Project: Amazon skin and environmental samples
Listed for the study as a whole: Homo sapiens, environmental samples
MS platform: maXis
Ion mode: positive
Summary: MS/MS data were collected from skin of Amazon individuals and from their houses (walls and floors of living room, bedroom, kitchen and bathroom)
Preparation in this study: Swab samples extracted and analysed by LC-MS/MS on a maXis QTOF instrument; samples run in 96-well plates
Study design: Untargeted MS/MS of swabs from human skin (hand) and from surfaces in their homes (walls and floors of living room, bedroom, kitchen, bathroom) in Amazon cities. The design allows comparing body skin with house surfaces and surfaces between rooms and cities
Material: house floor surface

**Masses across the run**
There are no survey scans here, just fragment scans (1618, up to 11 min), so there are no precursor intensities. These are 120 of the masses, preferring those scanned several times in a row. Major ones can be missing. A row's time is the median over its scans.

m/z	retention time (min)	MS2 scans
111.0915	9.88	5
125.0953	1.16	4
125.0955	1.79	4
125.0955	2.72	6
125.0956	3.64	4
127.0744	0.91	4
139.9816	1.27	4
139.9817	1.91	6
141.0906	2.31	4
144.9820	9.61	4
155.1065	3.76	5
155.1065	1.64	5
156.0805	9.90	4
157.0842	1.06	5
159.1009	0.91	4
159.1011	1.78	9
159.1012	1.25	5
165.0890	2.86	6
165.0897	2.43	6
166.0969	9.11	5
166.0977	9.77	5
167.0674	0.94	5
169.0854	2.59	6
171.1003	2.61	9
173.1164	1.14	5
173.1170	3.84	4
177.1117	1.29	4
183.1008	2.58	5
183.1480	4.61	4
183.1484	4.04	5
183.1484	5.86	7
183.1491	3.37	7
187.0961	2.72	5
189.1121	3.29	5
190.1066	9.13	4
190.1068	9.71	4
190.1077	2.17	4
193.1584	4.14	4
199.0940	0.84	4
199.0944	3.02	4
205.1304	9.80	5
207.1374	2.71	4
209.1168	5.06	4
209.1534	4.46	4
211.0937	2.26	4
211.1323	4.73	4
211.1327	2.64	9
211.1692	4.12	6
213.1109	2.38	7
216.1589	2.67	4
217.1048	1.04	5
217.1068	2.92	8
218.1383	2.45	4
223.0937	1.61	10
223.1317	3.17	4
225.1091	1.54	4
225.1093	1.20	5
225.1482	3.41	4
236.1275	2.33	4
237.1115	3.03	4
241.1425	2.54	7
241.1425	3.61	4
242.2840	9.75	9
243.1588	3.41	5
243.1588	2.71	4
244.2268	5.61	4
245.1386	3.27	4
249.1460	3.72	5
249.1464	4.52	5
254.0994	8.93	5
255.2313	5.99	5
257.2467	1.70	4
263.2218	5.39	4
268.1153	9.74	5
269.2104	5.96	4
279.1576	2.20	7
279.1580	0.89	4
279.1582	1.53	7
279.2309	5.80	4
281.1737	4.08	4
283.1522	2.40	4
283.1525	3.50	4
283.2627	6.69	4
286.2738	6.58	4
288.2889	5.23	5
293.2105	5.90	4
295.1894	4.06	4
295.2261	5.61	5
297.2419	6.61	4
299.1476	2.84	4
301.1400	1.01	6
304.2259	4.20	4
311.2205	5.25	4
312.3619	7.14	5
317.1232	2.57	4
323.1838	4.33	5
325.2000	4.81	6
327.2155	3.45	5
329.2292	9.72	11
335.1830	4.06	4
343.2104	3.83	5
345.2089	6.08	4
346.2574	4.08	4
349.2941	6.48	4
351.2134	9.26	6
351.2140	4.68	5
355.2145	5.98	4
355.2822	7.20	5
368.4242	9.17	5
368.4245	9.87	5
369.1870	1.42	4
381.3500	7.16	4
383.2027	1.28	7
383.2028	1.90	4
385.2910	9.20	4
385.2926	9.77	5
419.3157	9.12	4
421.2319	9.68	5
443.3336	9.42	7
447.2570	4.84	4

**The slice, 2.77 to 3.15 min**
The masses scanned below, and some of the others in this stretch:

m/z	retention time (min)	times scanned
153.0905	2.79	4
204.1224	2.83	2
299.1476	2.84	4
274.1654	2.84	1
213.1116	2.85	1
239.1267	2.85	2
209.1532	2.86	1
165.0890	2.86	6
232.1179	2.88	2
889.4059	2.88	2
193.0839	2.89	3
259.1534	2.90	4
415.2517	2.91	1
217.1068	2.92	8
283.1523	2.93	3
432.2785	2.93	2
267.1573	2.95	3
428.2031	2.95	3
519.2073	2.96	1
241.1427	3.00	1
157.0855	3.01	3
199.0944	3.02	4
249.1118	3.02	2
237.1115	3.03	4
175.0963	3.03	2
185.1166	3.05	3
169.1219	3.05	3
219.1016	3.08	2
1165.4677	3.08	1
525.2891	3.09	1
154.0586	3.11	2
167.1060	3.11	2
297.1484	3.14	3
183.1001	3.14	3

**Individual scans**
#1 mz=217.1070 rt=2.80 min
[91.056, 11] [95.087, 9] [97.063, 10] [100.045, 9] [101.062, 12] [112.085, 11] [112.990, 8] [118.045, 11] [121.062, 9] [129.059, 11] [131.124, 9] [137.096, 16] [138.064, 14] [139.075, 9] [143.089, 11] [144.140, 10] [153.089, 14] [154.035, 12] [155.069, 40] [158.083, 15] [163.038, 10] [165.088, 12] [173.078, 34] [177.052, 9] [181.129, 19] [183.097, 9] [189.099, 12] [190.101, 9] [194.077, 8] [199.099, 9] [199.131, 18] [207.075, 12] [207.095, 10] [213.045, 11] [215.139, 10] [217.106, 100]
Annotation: Tentative composition C10H17O5+. This scan alone may not settle the call. Some main peaks are unassigned, so the spectrum may be mixed.

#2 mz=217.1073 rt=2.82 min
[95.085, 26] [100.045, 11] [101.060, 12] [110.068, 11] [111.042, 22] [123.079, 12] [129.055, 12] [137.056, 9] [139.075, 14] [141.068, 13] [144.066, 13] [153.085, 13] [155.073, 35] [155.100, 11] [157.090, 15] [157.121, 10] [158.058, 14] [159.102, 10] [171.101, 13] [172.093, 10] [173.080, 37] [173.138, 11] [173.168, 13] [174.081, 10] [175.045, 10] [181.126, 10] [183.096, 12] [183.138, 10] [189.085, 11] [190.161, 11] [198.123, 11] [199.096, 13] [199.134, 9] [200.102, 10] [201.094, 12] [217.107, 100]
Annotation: Tentative composition C10H17O5+.

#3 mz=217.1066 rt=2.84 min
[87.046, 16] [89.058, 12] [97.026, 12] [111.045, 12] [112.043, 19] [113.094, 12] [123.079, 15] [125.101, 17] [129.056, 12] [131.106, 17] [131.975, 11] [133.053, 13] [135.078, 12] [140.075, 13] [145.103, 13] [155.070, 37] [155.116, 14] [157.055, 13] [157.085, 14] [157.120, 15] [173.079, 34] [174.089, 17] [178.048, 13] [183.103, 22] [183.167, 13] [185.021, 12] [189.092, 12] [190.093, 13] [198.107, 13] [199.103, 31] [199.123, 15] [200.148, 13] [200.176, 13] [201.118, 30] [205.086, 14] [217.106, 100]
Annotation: Tentative composition C10H17O5+. This scan alone may not settle the call. Some main peaks are unassigned, so the spectrum may be mixed.

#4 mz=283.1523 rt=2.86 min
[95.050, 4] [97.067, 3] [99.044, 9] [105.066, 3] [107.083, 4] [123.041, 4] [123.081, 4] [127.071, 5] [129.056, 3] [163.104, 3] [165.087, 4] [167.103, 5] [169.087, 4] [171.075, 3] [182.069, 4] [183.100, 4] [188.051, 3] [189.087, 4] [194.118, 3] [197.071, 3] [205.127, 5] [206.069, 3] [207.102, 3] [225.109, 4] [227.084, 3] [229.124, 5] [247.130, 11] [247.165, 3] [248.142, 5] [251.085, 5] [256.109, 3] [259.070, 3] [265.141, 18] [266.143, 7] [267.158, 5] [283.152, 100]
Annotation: Tentative composition C13H24NaO5+.

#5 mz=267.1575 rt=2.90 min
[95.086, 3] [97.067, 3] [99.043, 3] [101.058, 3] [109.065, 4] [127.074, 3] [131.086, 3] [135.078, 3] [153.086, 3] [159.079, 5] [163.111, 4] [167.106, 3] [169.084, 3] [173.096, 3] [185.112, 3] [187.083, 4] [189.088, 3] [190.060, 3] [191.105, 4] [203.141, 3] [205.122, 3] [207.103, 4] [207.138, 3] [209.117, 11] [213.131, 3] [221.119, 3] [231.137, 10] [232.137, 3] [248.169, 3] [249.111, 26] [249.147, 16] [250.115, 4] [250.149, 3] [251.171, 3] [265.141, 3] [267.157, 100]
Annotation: Tentative composition C15H23O4+. This scan alone may not settle the call.

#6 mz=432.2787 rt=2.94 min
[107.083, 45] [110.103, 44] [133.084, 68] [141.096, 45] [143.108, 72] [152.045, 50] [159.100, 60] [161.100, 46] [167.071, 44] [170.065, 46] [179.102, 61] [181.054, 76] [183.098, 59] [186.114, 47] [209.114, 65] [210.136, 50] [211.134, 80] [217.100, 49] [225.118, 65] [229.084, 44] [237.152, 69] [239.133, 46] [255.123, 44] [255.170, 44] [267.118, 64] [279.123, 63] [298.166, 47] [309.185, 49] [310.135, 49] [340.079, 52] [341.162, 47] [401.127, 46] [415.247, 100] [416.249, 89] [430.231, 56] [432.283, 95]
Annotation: Tentative composition C18H42NO10+. This scan alone may not settle the call.

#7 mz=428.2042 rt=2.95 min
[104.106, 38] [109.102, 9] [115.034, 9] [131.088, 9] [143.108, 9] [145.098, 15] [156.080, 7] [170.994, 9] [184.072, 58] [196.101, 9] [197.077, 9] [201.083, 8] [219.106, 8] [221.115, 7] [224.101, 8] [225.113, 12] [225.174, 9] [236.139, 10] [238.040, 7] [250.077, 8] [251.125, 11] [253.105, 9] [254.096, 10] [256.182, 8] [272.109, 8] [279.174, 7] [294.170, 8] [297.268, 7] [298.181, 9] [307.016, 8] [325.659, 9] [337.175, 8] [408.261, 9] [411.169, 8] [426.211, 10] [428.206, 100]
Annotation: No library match. Formula: undetermined. Low-mass fragments fit 109.102 C8H13+, 104.106 C5H14NO+. Commonly read as 104.106 (choline), though other structures fit.

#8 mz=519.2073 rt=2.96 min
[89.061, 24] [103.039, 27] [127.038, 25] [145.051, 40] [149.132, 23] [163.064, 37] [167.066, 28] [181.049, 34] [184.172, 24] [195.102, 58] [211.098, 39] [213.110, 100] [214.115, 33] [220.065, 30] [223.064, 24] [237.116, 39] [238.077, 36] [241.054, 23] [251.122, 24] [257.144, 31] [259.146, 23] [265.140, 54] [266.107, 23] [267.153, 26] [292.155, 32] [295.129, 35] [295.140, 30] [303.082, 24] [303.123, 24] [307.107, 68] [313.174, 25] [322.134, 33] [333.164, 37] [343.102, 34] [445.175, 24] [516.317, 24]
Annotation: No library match. Formula: undetermined. Precursor loses C12H20O10 to 195.102. Low-mass fragments fit 149.132 C11H17+, 103.039 C4H7O3+.

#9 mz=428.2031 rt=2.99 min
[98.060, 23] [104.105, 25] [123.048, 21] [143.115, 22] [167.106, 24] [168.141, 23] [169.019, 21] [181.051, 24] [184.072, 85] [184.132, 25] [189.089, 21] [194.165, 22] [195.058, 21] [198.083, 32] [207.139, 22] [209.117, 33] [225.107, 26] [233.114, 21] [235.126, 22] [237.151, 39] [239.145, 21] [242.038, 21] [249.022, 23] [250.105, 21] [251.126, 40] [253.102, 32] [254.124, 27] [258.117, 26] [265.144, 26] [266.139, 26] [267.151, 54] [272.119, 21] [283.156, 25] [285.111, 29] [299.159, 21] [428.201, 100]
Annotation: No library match. Formula: undetermined. Precursor loses C5H7NO3 to 299.159. Low-mass fragments fit 98.060 C5H8NO+.

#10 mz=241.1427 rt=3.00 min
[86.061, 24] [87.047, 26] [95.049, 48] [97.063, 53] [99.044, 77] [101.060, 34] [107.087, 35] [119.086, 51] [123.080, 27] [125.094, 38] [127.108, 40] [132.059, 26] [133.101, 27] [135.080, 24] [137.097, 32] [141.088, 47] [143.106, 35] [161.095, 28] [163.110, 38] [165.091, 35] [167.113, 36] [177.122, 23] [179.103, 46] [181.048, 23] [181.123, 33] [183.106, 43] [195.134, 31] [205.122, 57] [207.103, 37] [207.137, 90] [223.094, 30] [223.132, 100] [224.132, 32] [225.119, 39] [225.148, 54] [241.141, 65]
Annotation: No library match. Formula: undetermined. Precursor loses H2O to 223.132, 2 H2O to 205.122. Low-mass fragments fit 137.097 C9H13O+, 133.101 C10H13+, 119.086 C9H11+, 101.060 C5H9O2+.

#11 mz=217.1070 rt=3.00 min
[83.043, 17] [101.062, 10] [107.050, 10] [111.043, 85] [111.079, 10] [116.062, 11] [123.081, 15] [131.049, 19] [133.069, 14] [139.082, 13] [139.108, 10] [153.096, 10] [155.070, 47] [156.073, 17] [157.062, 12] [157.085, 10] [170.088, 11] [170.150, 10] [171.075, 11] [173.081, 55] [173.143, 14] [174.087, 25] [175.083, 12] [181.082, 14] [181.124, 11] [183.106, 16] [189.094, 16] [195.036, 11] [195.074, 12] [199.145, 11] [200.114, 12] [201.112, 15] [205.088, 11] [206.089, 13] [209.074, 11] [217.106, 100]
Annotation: Tentative composition C10H17O5+. This scan alone may not settle the call.

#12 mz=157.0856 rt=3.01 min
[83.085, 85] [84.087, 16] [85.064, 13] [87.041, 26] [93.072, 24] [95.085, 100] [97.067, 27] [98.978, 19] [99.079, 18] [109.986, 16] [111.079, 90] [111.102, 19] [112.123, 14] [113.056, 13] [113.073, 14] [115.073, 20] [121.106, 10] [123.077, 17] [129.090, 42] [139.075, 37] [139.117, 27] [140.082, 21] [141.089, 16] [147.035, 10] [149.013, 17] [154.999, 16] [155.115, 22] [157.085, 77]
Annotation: Ion formula C8H13O3+; adduct and structure open.

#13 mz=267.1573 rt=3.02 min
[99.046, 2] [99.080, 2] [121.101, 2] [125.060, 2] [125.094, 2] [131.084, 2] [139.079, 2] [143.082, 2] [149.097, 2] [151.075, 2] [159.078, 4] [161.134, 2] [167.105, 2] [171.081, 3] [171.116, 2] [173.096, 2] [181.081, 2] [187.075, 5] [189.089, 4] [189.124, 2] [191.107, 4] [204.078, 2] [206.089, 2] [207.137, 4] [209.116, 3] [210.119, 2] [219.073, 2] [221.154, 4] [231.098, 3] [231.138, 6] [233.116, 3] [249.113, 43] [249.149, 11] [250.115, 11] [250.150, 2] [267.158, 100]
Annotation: Tentative composition C13H24NaO4+.

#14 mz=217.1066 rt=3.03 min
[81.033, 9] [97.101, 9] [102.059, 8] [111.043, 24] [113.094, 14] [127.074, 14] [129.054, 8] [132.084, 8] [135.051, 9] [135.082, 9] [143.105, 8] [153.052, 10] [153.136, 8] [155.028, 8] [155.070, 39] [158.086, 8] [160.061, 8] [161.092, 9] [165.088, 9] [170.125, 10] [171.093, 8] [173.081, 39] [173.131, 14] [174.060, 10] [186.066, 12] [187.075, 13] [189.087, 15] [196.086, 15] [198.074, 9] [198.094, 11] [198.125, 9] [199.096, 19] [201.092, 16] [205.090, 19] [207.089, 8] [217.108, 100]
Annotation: Tentative composition C10H17O5+. This scan alone may not settle the call.

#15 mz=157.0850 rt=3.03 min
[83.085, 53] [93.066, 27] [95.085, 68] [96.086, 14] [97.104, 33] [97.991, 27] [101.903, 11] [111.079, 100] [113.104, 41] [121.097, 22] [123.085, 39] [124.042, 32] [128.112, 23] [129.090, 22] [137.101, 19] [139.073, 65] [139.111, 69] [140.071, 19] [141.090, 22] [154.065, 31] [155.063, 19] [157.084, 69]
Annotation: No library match. Formula: undetermined. Precursor loses CO to 129.090, CH2O2 to 111.079, C2H2O3 to 83.085. Low-mass fragments fit 95.085 C7H11+, 83.085 C6H11+.

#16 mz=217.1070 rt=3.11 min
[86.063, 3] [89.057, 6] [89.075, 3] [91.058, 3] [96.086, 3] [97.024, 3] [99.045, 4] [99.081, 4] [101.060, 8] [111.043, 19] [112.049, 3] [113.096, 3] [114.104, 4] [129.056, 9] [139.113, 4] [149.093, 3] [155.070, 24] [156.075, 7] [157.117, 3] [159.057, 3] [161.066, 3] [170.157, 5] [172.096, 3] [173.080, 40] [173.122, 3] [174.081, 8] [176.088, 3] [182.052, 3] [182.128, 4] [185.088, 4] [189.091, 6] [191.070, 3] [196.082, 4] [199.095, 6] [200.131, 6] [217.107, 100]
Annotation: Tentatively Azimexon, CC(C)(N1CC1C#N)N1CC1C(N)=O (C9H14N4O, [M+Na]+).

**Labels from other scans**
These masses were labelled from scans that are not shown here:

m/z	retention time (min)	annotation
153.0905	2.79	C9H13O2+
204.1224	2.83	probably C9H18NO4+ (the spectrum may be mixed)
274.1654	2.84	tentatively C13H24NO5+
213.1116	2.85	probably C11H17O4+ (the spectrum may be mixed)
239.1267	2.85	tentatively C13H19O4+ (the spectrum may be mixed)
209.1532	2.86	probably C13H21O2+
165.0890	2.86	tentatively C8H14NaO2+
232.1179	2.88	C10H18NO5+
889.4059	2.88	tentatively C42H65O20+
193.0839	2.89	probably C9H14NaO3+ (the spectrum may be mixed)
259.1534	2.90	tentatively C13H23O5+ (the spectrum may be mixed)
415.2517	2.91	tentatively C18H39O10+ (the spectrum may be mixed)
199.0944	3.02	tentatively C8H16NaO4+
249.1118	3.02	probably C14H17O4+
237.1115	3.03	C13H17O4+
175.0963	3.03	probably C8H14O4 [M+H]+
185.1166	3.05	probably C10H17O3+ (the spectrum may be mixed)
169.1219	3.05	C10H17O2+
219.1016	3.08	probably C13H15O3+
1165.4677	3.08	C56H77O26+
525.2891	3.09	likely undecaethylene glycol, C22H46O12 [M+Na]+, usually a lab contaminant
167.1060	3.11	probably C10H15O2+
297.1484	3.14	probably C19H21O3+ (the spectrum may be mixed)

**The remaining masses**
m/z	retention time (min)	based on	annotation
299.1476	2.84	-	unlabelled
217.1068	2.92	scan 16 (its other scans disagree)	tentatively Azimexon, C9H14N4O [M+Na]+
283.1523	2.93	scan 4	tentatively C13H24NaO5+
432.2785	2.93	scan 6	tentatively C18H42NO10+
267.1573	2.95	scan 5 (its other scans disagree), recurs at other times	tentatively C15H23O4+ (perhaps background, or a peak's tail)
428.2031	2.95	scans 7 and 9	unlabelled
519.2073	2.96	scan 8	unlabelled
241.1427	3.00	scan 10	unlabelled
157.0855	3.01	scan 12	probably C8H13O3+
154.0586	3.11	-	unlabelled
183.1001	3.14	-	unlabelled